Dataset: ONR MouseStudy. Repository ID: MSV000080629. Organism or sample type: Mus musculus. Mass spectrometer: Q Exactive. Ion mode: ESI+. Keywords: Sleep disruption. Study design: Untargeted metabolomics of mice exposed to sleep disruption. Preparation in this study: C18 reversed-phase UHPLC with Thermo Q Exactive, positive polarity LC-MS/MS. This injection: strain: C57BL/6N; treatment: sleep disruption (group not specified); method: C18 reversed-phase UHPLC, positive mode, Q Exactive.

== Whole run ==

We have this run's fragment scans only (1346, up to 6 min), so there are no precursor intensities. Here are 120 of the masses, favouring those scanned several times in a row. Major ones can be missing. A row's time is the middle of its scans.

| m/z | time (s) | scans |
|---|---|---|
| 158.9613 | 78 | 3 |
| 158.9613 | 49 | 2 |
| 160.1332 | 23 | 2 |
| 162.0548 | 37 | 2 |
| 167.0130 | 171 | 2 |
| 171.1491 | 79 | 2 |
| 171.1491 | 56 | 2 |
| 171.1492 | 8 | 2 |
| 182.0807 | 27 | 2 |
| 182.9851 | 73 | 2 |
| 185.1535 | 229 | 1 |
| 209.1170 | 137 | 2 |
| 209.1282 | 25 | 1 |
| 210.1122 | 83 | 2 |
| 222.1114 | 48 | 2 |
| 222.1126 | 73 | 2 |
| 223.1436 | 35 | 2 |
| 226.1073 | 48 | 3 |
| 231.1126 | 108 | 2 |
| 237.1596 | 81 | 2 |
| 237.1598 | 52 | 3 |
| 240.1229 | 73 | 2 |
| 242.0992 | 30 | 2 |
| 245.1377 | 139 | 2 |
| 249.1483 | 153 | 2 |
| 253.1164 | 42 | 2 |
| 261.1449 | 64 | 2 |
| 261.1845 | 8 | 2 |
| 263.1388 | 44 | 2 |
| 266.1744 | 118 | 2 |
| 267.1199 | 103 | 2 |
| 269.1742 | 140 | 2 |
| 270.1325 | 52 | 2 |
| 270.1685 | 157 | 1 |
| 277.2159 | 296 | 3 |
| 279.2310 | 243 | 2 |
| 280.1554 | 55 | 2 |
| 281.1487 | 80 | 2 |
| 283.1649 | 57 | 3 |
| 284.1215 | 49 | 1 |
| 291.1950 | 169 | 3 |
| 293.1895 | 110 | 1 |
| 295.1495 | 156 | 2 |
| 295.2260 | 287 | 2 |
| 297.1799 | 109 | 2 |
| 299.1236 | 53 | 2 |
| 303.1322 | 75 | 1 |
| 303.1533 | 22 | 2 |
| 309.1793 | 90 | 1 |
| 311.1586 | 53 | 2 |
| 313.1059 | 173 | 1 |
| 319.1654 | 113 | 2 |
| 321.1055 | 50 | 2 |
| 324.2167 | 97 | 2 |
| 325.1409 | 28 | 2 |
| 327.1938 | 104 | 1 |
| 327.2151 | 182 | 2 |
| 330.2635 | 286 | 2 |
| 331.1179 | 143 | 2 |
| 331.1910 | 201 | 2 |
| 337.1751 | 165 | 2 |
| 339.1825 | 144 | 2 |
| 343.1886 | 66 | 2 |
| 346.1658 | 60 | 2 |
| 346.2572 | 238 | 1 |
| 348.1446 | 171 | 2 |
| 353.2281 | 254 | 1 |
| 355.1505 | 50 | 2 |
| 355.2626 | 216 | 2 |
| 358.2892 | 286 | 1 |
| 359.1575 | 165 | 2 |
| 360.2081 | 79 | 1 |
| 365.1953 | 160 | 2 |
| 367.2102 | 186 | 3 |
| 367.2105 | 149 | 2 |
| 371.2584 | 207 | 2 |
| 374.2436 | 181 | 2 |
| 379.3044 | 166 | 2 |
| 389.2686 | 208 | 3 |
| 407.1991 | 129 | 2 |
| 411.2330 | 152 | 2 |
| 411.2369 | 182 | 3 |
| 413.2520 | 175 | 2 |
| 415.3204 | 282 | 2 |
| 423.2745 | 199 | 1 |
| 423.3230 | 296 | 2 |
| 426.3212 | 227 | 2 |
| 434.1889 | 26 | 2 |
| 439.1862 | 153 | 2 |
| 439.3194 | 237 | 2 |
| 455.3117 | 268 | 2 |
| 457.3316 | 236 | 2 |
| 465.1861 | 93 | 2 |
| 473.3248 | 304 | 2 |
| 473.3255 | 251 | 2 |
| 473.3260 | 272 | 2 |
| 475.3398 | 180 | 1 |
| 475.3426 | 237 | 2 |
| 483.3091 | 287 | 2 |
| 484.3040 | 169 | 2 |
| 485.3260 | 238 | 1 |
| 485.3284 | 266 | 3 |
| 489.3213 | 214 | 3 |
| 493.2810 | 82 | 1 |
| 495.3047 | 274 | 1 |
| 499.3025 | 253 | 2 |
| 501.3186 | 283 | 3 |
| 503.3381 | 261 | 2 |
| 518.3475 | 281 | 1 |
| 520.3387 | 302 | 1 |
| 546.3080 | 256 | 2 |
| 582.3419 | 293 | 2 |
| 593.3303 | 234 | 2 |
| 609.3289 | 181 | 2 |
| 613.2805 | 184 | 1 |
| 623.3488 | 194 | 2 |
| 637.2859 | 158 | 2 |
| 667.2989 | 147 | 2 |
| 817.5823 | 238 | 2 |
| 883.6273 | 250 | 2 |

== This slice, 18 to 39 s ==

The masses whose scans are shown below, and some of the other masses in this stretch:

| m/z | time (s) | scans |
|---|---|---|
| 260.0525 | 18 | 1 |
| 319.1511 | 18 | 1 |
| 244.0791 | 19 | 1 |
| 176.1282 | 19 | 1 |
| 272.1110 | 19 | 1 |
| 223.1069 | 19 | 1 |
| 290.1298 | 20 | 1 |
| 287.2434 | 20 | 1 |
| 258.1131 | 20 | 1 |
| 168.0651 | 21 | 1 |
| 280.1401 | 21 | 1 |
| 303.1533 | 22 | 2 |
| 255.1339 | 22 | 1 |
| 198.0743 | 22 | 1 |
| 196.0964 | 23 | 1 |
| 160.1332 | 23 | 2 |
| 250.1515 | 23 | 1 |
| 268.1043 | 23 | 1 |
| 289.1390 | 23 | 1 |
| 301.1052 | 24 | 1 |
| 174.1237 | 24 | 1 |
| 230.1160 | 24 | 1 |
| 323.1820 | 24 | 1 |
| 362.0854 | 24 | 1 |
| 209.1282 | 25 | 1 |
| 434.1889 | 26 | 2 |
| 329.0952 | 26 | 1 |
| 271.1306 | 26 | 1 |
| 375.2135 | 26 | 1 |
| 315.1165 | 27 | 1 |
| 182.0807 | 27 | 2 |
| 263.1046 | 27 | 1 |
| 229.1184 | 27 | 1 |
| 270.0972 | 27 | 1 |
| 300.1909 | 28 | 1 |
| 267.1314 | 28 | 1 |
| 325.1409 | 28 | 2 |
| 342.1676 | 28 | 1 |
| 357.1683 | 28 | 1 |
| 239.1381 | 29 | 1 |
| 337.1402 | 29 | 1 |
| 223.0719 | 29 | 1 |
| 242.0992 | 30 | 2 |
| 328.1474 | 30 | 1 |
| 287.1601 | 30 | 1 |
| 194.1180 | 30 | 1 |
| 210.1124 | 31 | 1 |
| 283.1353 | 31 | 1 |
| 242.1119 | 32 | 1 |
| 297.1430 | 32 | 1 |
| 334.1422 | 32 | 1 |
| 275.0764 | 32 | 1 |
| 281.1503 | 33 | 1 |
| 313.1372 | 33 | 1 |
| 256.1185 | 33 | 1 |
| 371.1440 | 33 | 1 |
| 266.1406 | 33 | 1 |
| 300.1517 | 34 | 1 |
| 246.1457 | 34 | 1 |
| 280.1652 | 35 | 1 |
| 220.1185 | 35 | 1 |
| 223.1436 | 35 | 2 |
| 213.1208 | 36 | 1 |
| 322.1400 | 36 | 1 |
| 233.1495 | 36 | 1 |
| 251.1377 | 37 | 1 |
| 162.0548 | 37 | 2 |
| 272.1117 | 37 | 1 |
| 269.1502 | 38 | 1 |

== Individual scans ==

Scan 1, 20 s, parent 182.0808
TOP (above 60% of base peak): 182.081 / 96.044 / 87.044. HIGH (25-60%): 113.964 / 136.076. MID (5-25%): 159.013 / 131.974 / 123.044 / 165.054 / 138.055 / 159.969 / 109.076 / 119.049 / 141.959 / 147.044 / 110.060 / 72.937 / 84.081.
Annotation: [M+H]+ of C9H11NO3; best candidate, uncertain: Tyrosine, NC(Cc1ccc(O)cc1)C(=O)O. Confidence 0.65.
Ranked candidates for C9H11NO3 [M+H]+:
  0.65 Tyrosine, NC(Cc1ccc(O)cc1)C(=O)O
  0.35 not listed
Peak assignments:
  m/z 182.081 C9H12NO3+ precursor
  m/z 165.054 C9H9O3+
  m/z 147.044 C9H7O2+
  m/z 138.055 C7H8NO2+
  m/z 136.076 C8H10NO+
  m/z 123.044 C7H7O2+
  m/z 119.049 C8H7O+
  m/z 110.060 C6H8NO+
  m/z 96.044 C5H6NO+
  m/z 87.044 C4H7O2+
  m/z 84.081 C5H10N+

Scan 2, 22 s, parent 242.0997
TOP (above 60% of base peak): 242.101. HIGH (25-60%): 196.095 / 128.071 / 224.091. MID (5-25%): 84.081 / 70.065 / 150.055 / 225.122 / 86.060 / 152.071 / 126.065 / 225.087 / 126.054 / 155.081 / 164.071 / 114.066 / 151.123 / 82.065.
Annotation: The ion is C9H17NNaO5+. This ion alone may not settle the call. Confidence 0.98.
Peak assignments:
  m/z 242.101 C9H17NNaO5+ precursor
  m/z 196.095 C8H15NNaO3+
  m/z 164.071 C9H10NO2+
  m/z 152.071 C8H10NO2+
  m/z 150.055 C8H8NO2+
  m/z 128.071 C6H10NO2+
  m/z 126.054 C6H8NO2+
  m/z 86.060 C4H8NO+
  m/z 84.081 C5H10N+
  m/z 82.065 C5H8N+
  m/z 70.065 C4H8N+

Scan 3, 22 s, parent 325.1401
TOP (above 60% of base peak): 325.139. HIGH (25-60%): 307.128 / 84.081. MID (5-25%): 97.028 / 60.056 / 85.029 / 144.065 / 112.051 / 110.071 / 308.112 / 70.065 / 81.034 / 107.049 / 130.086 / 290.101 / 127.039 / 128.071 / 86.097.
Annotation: Best ion formula, uncertain: C15H21N2O6+. A better scan would help confirm this. Confidence 0.62.
Peak assignments:
  m/z 325.139 C15H21N2O6+ precursor
  m/z 308.112 C15H18NO6+
  m/z 307.128 C15H19N2O5+
  m/z 290.101 C15H16NO5+
  m/z 144.065 C6H10NO3+
  m/z 130.086 C6H12NO2+
  m/z 128.071 C6H10NO2+
  m/z 127.039 C6H7O3+
  m/z 107.049 C7H7O+
  m/z 97.028 C5H5O2+
  m/z 86.097 C5H12N+
  m/z 85.029 C4H5O2+
  m/z 84.081 C5H10N+
  m/z 81.034 C5H5O+
  m/z 70.065 C4H8N+

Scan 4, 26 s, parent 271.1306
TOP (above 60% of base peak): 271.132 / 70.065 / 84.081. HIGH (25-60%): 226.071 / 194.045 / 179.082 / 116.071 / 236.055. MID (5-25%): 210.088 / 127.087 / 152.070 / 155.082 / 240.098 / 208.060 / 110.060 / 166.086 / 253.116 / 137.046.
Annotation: Low-mass fragments fit 116.071 C5H10NO2+, 84.081 C5H10N+, 70.065 C4H8N+. Possible markers: 84.081 (lysine or pipecolate immonium), 70.065 (proline immonium). No confident formula. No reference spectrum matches.

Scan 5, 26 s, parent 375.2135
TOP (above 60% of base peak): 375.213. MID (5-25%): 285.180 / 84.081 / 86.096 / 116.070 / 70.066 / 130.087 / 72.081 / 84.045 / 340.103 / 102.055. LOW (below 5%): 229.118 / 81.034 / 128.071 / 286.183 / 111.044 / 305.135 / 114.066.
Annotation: Low-mass fragments fit 130.087 C6H12NO2+, 116.070 C5H10NO2+, 102.055 C4H8NO2+, 86.096 C5H12N+, 84.081 C5H10N+, 84.045 C4H6NO+, 72.081 C4H10N+, 70.066 C4H8N+. Possible markers: 86.096 (leucine or isoleucine immonium), 84.081 (lysine or pipecolate immonium), 84.045 (glutamate or glutamine fragment). No confident formula. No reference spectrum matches.

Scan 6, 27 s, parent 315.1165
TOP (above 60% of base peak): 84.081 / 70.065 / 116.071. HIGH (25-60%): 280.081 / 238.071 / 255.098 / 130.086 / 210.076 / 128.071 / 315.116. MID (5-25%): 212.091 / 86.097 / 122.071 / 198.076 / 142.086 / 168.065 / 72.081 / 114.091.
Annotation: Best ion formula, uncertain: C11H20N2NaO7+. This ion alone may not settle the call. Confidence 0.88.
Peak assignments:
  m/z 315.116 C11H20N2NaO7+ precursor
  m/z 255.098 C11H15N2O5+
  m/z 238.071 C11H12NO5+
  m/z 212.091 C10H14NO4+
  m/z 210.076 C10H12NO4+
  m/z 198.076 C9H12NO4+
  m/z 168.065 C8H10NO3+
  m/z 142.086 C7H12NO2+
  m/z 130.086 C6H12NO2+
  m/z 128.071 C6H10NO2+
  m/z 116.071 C5H10NO2+
  m/z 114.091 C6H12NO+
  m/z 86.097 C5H12N+
  m/z 84.081 C5H10N+
  m/z 72.081 C4H10N+
  m/z 70.065 C4H8N+

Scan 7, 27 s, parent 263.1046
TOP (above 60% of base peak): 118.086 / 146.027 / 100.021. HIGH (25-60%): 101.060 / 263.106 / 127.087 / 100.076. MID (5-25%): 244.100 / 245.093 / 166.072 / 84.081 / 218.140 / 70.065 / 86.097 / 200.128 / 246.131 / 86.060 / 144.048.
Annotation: Candidate ion formulas, none certain: C10H19N2O4S+, score 0.59. Top candidate: [M+H]+ of C10H18N2O4S. Under C10H19N2O4S+: fragments: 200.128 C10H18NO3+, 146.027 C5H8NO2S+, 144.048 C6H10NOS+, 127.087 C6H11N2O+, 118.086 C5H12NO2+, 101.060 C5H9O2+, 100.076 C5H10NO+, 100.021 C4H6NS+, 86.097 C5H12N+, 86.060 C4H8NO+, 84.081 C5H10N+, 70.065 C4H8N+. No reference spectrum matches.

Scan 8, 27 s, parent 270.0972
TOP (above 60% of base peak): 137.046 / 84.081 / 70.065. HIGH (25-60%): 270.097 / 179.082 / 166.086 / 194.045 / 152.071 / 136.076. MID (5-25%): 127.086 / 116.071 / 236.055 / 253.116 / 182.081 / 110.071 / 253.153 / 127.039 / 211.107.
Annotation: Best ion formula, uncertain: C12H16NO6+. Confidence 0.53.
Ranked candidates for C12H15NO6 [M+H]+:
  0.17 O=C(O)C1CCN(Cc2oc(CO)cc(=O)c2O)C1
  0.06 O=C(O)C1CCCN1Cc1oc(CO)cc(=O)c1O
  0.05 methyl 2-[4-amino-2-(2-methoxy-2-oxoethoxy)phenoxy]acetate, COC(=O)COc1ccc(N)cc1OCC(=O)OC
  0.72 not listed
Peak assignments:
  m/z 270.097 C12H16NO6+ precursor
  m/z 236.055 C11H10NO5+
  m/z 194.045 C9H8NO4+
  m/z 182.081 C9H12NO3+
  m/z 166.086 C9H12NO2+
  m/z 152.071 C8H10NO2+
  m/z 136.076 C8H10NO+
  m/z 127.039 C6H7O3+
  m/z 116.071 C5H10NO2+
  m/z 84.081 C5H10N+
  m/z 70.065 C4H8N+

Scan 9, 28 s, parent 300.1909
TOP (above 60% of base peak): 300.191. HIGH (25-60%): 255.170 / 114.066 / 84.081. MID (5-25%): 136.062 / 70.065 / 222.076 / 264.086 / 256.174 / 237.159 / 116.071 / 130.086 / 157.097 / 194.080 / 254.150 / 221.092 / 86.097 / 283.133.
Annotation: Best ion formula, uncertain: C14H26N3O4+. A better scan would help confirm this. Confidence 0.70.
Peak assignments:
  m/z 300.191 C14H26N3O4+ precursor
  m/z 255.170 C13H23N2O3+
  m/z 254.150 C12H20N3O3+
  m/z 237.159 C13H21N2O2+
  m/z 157.097 C7H13N2O2+
  m/z 130.086 C6H12NO2+
  m/z 114.066 C4H8N3O+
  m/z 86.097 C5H12N+
  m/z 84.081 C5H10N+
  m/z 70.065 C4H8N+

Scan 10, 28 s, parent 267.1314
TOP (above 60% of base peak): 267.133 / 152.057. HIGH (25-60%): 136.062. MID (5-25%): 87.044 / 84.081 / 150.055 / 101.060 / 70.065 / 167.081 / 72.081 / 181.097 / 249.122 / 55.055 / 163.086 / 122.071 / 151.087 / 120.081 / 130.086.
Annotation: Ion C11H20N2NaO4+, likely [M+Na]+ of C11H20N2O4; structure open. Confidence 0.87. Class: Carboxylic acids and derivatives. This ion alone may not settle the call.
Peak assignments:
  m/z 267.133 C11H20N2NaO4+ precursor
  m/z 249.122 C11H18N2NaO3+
  m/z 181.097 C9H13N2O2+
  m/z 167.081 C8H11N2O2+
  m/z 163.086 C9H11N2O+
  m/z 151.087 C8H11N2O+
  m/z 150.055 C8H8NO2+
  m/z 130.086 C6H12NO2+
  m/z 120.081 C8H10N+
  m/z 101.060 C5H9O2+
  m/z 87.044 C4H7O2+
  m/z 84.081 C5H10N+
  m/z 72.081 C4H10N+
  m/z 70.065 C4H8N+
  m/z 55.055 C4H7+

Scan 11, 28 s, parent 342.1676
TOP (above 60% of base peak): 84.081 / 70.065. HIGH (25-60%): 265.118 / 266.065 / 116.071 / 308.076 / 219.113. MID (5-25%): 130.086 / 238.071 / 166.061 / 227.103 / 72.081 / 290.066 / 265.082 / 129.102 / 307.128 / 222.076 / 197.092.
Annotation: Reads as metal adduct ion. Confidence 0.58.

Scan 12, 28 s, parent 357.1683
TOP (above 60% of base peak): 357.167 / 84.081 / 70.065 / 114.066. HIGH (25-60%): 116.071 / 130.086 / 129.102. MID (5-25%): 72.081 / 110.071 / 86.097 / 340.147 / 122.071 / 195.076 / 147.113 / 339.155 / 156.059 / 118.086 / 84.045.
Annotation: Best ion formula, uncertain: C16H26ClN4O3+. This ion alone may not settle the call. Confidence 0.52.
Peak assignments:
  m/z 357.167 C16H26ClN4O3+ precursor
  m/z 195.076 C9H11N2O3+
  m/z 147.113 C6H15N2O2+
  m/z 130.086 C6H12NO2+
  m/z 129.102 C6H13N2O+
  m/z 122.071 C6H8N3+
  m/z 118.086 C5H12NO2+
  m/z 116.071 C5H10NO2+
  m/z 114.066 C4H8N3O+
  m/z 110.071 C5H8N3+
  m/z 86.097 C5H12N+
  m/z 84.081 C5H10N+
  m/z 84.045 C4H6NO+
  m/z 72.081 C4H10N+
  m/z 70.065 C4H8N+

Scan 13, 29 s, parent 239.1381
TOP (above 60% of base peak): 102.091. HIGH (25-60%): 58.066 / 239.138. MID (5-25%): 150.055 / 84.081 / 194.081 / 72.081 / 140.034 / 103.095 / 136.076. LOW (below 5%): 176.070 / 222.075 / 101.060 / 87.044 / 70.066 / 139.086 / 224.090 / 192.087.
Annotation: The ion is C12H19N2O3+. A better scan would help confirm this. Confidence 0.94.
Peak assignments:
  m/z 239.138 C12H19N2O3+ precursor
  m/z 194.081 C10H12NO3+
  m/z 176.070 C10H10NO2+
  m/z 150.055 C8H8NO2+
  m/z 140.034 C6H6NO3+
  m/z 136.076 C8H10NO+
  m/z 102.091 C5H12NO+
  m/z 101.060 C5H9O2+
  m/z 84.081 C5H10N+
  m/z 72.081 C4H10N+
  m/z 58.066 C3H8N+

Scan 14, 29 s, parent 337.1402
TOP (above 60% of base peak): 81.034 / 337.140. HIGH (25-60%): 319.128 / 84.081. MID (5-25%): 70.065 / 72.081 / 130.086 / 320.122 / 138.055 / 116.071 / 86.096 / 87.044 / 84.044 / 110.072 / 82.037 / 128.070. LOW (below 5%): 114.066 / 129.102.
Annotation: Best ion formula, uncertain: C16H21N2O6+. Confidence 0.78.
Peak assignments:
  m/z 337.140 C16H21N2O6+ precursor
  m/z 319.128 C16H19N2O5+
  m/z 138.055 C7H8NO2+
  m/z 130.086 C6H12NO2+
  m/z 129.102 C6H13N2O+
  m/z 128.070 C6H10NO2+
  m/z 116.071 C5H10NO2+
  m/z 87.044 C4H7O2+
  m/z 86.096 C5H12N+
  m/z 84.081 C5H10N+
  m/z 84.044 C4H6NO+
  m/z 81.034 C5H5O+
  m/z 72.081 C4H10N+
  m/z 70.065 C4H8N+

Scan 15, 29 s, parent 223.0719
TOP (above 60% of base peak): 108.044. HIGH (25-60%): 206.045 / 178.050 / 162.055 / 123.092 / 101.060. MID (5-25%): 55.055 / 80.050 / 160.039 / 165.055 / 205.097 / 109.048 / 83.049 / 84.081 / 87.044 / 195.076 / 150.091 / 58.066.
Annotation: The ion is C10H11N2O4+. A better scan would help confirm this. Confidence 0.97.
Peak assignments:
  m/z 206.045 C10H8NO4+
  m/z 195.076 C9H11N2O3+
  m/z 178.050 C9H8NO3+
  m/z 165.055 C9H9O3+
  m/z 162.055 C9H8NO2+
  m/z 160.039 C9H6NO2+
  m/z 123.092 C7H11N2+
  m/z 108.044 C6H6NO+
  m/z 87.044 C4H7O2+
  m/z 83.049 C5H7O+
  m/z 80.050 C5H6N+
  m/z 55.055 C4H7+

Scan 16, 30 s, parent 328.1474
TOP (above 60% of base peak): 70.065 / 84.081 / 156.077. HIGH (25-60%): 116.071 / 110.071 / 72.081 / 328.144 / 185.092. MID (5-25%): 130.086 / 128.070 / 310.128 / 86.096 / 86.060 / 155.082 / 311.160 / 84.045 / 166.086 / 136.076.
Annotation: Low-mass fragments fit 116.071 C5H10NO2+, 86.096 C5H12N+, 86.060 C4H8NO+, 84.081 C5H10N+, 84.045 C4H6NO+, 72.081 C4H10N+, 70.065 C4H8N+. Possible markers: 86.096 (leucine or isoleucine immonium), 84.081 (lysine or pipecolate immonium), 70.065 (proline immonium). No confident formula. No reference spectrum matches.

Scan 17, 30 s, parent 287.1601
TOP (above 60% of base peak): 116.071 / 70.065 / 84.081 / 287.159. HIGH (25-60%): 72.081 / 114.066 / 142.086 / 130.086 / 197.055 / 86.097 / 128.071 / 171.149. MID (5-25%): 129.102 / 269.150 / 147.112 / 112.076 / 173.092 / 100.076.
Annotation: Ion C13H23N2O5+, likely [M+H]+ of C13H22N2O5; structure open. Confidence 0.81. Class: Carboxylic acids and derivatives.
Peak assignments:
  m/z 287.159 C13H23N2O5+ precursor
  m/z 269.150 C13H21N2O4+
  m/z 173.092 C7H13N2O3+
  m/z 171.149 C9H19N2O+
  m/z 147.112 C6H15N2O2+
  m/z 142.086 C7H12NO2+
  m/z 130.086 C6H12NO2+
  m/z 129.102 C6H13N2O+
  m/z 128.071 C6H10NO2+
  m/z 116.071 C5H10NO2+
  m/z 112.076 C6H10NO+
  m/z 100.076 C5H10NO+
  m/z 86.097 C5H12N+
  m/z 84.081 C5H10N+
  m/z 72.081 C4H10N+
  m/z 70.065 C4H8N+

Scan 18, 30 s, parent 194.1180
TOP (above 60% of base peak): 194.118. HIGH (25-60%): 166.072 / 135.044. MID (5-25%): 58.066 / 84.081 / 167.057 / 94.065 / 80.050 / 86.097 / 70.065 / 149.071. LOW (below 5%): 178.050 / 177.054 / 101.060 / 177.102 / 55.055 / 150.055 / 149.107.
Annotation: Best ion formula, uncertain: C11H16NO2+. Confidence 0.69.
Peak assignments:
  m/z 194.118 C11H16NO2+ precursor
  m/z 150.055 C8H8NO2+
  m/z 135.044 C8H7O2+
  m/z 101.060 C5H9O2+
  m/z 94.065 C6H8N+
  m/z 86.097 C5H12N+
  m/z 84.081 C5H10N+
  m/z 80.050 C5H6N+
  m/z 70.065 C4H8N+
  m/z 58.066 C3H8N+
  m/z 55.055 C4H7+

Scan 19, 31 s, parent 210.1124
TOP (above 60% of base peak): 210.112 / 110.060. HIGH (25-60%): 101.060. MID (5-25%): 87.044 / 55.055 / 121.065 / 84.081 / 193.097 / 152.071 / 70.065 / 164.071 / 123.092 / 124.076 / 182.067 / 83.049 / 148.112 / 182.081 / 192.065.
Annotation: The ion is C11H16NO3+. Confidence 0.99.
Ranked candidates for C11H15NO3 [M+H]+:
  0.06 5-(4-methyl-2-oxo-1-pyridinyl)pentanoic acid, Cc1ccn(CCCCC(=O)O)c(=O)c1
  0.04 5-(3-methyl-2-oxo-1-pyridinyl)pentanoic acid, Cc1cccn(CCCCC(=O)O)c1=O
  0.90 not listed
Peak assignments:
  m/z 210.112 C11H16NO3+ precursor
  m/z 182.081 C9H12NO3+
  m/z 164.071 C9H10NO2+
  m/z 152.071 C8H10NO2+
  m/z 148.112 C10H14N+
  m/z 124.076 C7H10NO+
  m/z 121.065 C8H9O+
  m/z 110.060 C6H8NO+
  m/z 101.060 C5H9O2+
  m/z 87.044 C4H7O2+
  m/z 84.081 C5H10N+
  m/z 83.049 C5H7O+
  m/z 70.065 C4H8N+
  m/z 55.055 C4H7+

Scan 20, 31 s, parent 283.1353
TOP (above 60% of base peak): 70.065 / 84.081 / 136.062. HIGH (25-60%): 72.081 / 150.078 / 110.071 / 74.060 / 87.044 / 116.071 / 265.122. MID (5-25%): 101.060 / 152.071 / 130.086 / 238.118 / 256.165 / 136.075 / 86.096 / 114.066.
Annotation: Low-mass fragments fit 87.044 C4H7O2+, 74.060 C3H8NO+, 72.081 C4H10N+, 70.065 C4H8N+. Possible markers: 70.065 (proline immonium). No confident formula. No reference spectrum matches.

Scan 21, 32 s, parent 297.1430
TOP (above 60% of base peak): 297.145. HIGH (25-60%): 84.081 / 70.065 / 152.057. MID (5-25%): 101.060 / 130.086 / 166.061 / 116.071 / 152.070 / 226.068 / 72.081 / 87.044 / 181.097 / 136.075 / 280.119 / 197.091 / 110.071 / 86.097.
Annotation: Ion C14H21N2O5+, likely [M+H]+ of C14H20N2O5; structure open. A better scan would help confirm this. Confidence 0.74.
Ranked candidates for C14H20N2O5 [M+H]+:
  0.36 NCCCC(NC(Cc1ccc(O)cc1)C(=O)O)C(=O)O
  0.64 not listed
Peak assignments:
  m/z 297.145 C14H21N2O5+ precursor
  m/z 280.119 C14H18NO5+
  m/z 197.091 C9H13N2O3+
  m/z 181.097 C9H13N2O2+
  m/z 152.070 C8H10NO2+
  m/z 136.075 C8H10NO+
  m/z 130.086 C6H12NO2+
  m/z 116.071 C5H10NO2+
  m/z 101.060 C5H9O2+
  m/z 87.044 C4H7O2+
  m/z 86.097 C5H12N+
  m/z 84.081 C5H10N+
  m/z 72.081 C4H10N+
  m/z 70.065 C4H8N+

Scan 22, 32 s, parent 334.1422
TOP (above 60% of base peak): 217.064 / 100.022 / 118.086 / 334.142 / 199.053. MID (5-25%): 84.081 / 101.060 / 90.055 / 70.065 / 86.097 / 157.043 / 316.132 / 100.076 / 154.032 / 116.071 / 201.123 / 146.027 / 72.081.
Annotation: Mass differences fit H2O to 316.132. Low-mass fragments fit 118.086 C5H12NO2+, 116.071 C5H10NO2+, 90.055 C3H8NO2+, 86.097 C5H12N+, 84.081 C5H10N+, 72.081 C4H10N+, 70.065 C4H8N+. Possible markers: 86.097 (leucine or isoleucine immonium), 84.081 (lysine or pipecolate immonium), 70.065 (proline immonium). Candidate ion formulas, none certain: C13H24N3O5S+, score 0.38. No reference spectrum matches.

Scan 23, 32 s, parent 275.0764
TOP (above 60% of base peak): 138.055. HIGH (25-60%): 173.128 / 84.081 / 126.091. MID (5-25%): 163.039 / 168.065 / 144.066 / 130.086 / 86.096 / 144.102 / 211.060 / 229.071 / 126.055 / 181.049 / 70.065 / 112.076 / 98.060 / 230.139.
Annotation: Best ion formula, uncertain: C10H12N4NaO4+. A better scan would help confirm this. Confidence 0.71.
Ranked candidates for C10H12N4O4 [M+Na]+:
  0.18 Deoxyinosine, O=c1[nH]cnc2c1ncn2C1CC(O)C(CO)O1
  0.82 not listed
Peak assignments:
  m/z 229.071 C9H10N4NaO2+
  m/z 211.060 C9H8N4NaO+
  m/z 168.065 C8H10NO3+
  m/z 144.066 C6H10NO3+
  m/z 138.055 C7H8NO2+
  m/z 126.091 C7H12NO+
  m/z 126.055 C6H8NO2+
  m/z 112.076 C6H10NO+
  m/z 98.060 C5H8NO+
  m/z 84.081 C5H10N+
  m/z 70.065 C4H8N+

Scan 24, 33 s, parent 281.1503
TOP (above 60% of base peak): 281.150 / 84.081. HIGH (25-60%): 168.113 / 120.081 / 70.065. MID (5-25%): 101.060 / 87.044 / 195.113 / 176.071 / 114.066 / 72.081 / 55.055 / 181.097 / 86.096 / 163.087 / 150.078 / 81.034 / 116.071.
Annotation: Best ion formula, uncertain: C14H21N2O4+. A better scan would help confirm this. Confidence 0.90.
Peak assignments:
  m/z 281.150 C14H21N2O4+ precursor
  m/z 195.113 C10H15N2O2+
  m/z 181.097 C9H13N2O2+
  m/z 176.071 C10H10NO2+
  m/z 163.087 C9H11N2O+
  m/z 120.081 C8H10N+
  m/z 116.071 C5H10NO2+
  m/z 101.060 C5H9O2+
  m/z 87.044 C4H7O2+
  m/z 86.096 C5H12N+
  m/z 84.081 C5H10N+
  m/z 81.034 C5H5O+
  m/z 72.081 C4H10N+
  m/z 70.065 C4H8N+
  m/z 55.055 C4H7+

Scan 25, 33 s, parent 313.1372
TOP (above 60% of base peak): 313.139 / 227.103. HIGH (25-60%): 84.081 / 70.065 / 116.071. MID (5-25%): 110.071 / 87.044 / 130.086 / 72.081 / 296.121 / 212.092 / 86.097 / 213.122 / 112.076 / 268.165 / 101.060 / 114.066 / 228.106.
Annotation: Best ion formula, uncertain: C12H22N2NaO6+. This ion alone may not settle the call. Confidence 0.85.
Peak assignments:
  m/z 313.139 C12H22N2NaO6+ precursor
  m/z 227.103 C10H15N2O4+
  m/z 213.122 C10H17N2O3+
  m/z 212.092 C10H14NO4+
  m/z 130.086 C6H12NO2+
  m/z 116.071 C5H10NO2+
  m/z 112.076 C6H10NO+
  m/z 101.060 C5H9O2+
  m/z 87.044 C4H7O2+
  m/z 86.097 C5H12N+
  m/z 84.081 C5H10N+
  m/z 72.081 C4H10N+
  m/z 70.065 C4H8N+

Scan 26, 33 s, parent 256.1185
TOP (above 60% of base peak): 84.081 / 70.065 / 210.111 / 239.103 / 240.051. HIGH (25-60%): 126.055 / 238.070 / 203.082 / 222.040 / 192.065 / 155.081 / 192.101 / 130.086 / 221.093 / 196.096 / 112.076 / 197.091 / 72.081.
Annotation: Low-mass fragments fit 84.081 C5H10N+, 72.081 C4H10N+, 70.065 C4H8N+. Possible markers: 84.081 (lysine or pipecolate immonium), 70.065 (proline immonium). Candidate ion formulas, none certain: C12H18NO5+, score 0.31. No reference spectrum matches.

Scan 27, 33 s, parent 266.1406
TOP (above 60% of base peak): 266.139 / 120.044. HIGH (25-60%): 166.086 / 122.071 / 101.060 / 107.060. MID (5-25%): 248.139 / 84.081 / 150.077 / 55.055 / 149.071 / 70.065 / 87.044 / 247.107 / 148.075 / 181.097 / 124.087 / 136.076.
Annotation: Low-mass fragments fit 107.060 C6H7N2+, 87.044 C4H7O2+, 84.081 C5H10N+, 70.065 C4H8N+, 55.055 C4H7+. Possible markers: 84.081 (lysine or pipecolate immonium), 70.065 (proline immonium). No confident formula. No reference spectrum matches.

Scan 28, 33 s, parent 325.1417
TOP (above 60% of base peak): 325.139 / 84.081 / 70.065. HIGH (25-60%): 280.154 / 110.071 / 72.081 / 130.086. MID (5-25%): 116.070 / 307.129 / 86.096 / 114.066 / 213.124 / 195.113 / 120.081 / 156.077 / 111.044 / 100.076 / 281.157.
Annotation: Low-mass fragments fit 120.081 C8H10N+, 116.070 C5H10NO2+, 86.096 C5H12N+, 84.081 C5H10N+, 72.081 C4H10N+, 70.065 C4H8N+. Possible markers: 120.081 (phenylalanine immonium), 86.096 (leucine or isoleucine immonium), 84.081 (lysine or pipecolate immonium). No confident formula. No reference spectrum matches.

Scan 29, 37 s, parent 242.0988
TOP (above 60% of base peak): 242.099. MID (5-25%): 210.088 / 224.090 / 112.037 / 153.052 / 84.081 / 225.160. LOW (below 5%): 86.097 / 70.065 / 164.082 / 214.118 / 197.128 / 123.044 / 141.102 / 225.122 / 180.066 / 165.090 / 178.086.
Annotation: Ion C9H17NNaO5+, likely [M+Na]+ of C9H17NO5; structure open. Confidence 0.99.
Ranked candidates for C9H17NO5 [M+Na]+:
  0.28 pantothenic acid, CC(C)(CO)C(O)C(=O)NCCC(=O)O
  0.72 not listed
Peak assignments:
  m/z 242.099 C9H17NNaO5+ precursor
  m/z 224.090 C9H15NNaO4+
  m/z 153.052 C6H10NaO3+
  m/z 123.044 C7H7O2+
  m/z 112.037 C3H7NNaO2+
  m/z 86.097 C5H12N+
  m/z 84.081 C5H10N+
  m/z 70.065 C4H8N+

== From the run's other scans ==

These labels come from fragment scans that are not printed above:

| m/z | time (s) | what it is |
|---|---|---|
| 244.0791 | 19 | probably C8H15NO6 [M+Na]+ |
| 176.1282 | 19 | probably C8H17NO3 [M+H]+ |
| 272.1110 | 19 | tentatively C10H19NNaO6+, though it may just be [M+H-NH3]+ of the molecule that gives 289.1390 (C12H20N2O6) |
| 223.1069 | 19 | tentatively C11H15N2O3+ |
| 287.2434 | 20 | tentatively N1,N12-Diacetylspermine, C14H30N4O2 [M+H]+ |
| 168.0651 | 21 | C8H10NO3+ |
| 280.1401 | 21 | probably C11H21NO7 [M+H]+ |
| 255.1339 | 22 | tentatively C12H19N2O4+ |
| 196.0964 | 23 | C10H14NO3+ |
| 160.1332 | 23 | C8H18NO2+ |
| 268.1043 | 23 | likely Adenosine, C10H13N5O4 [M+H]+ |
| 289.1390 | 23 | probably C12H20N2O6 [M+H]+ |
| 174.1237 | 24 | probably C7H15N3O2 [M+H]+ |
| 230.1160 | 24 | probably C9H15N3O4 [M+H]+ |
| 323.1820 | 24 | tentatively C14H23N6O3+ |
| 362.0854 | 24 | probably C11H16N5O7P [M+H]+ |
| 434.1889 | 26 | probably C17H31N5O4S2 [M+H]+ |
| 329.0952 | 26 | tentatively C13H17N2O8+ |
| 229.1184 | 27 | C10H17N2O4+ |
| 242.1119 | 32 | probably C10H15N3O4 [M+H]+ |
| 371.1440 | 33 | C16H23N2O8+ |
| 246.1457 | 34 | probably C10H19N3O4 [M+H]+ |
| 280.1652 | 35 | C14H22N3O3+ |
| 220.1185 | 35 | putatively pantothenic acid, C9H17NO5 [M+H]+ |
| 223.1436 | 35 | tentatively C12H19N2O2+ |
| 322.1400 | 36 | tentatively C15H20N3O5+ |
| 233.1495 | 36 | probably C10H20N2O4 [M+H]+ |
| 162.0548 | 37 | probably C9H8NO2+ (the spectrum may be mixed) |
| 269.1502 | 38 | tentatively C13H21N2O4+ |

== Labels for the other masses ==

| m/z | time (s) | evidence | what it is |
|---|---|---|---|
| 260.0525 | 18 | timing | probably [M+K]+ of the molecule that gives 244.0791 (C8H15NO6) |
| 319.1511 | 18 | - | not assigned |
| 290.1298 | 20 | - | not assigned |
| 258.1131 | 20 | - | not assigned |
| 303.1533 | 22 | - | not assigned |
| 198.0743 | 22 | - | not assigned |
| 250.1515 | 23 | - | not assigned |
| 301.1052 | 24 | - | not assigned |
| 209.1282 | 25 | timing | probably [M+H-2H2O]+ of the molecule that gives 267.1314 (C11H20N2O4) |
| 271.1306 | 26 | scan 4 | not assigned |
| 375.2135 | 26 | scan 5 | not assigned |
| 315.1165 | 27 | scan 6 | tentatively C11H20N2NaO7+ |
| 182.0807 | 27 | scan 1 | tentatively Tyrosine, C9H11NO3 [M+H]+ |
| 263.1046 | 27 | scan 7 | not assigned |
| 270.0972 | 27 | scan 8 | tentatively C12H16NO6+ |
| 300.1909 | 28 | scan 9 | tentatively C14H26N3O4+ |
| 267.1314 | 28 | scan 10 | probably C11H20N2O4 [M+Na]+ |
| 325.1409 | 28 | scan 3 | tentatively C15H21N2O6+ |
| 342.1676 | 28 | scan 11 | probably a metal adduct ion |
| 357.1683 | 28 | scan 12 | tentatively C16H26ClN4O3+ |
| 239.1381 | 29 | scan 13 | probably C12H19N2O3+ |
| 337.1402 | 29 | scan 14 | tentatively C16H21N2O6+ |
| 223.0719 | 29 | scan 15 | probably C10H11N2O4+ |
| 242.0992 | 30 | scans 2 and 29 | probably C9H17NO5 [M+Na]+ |
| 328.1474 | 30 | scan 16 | not assigned |
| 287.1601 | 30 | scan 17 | probably C13H22N2O5 [M+H]+ |
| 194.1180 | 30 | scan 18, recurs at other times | tentatively C11H16NO2+ (perhaps background, or a peak's tail) |
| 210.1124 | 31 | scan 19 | C11H16NO3+ |
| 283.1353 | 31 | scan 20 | not assigned |
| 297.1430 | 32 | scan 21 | probably C14H20N2O5 [M+H]+ |
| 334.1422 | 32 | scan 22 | not assigned |
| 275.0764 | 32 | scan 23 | tentatively C10H12N4NaO4+ |
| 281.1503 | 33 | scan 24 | tentatively C14H21N2O4+ |
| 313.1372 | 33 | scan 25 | tentatively C12H22N2NaO6+ |
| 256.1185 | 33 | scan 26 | not assigned |
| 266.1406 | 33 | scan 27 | not assigned |
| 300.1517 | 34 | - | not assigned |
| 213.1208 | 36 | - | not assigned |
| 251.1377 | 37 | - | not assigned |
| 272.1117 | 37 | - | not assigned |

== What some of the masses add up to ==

- At 19 s, 2 masses probably come from one molecule, C8H15NO6: 244.0791 [M+Na]+ and 260.0525 [M+K]+.
- At 28 s, 2 masses probably come from one molecule, C11H20N2O4: 267.1314 [M+Na]+ and 209.1282 [M+H-2H2O]+.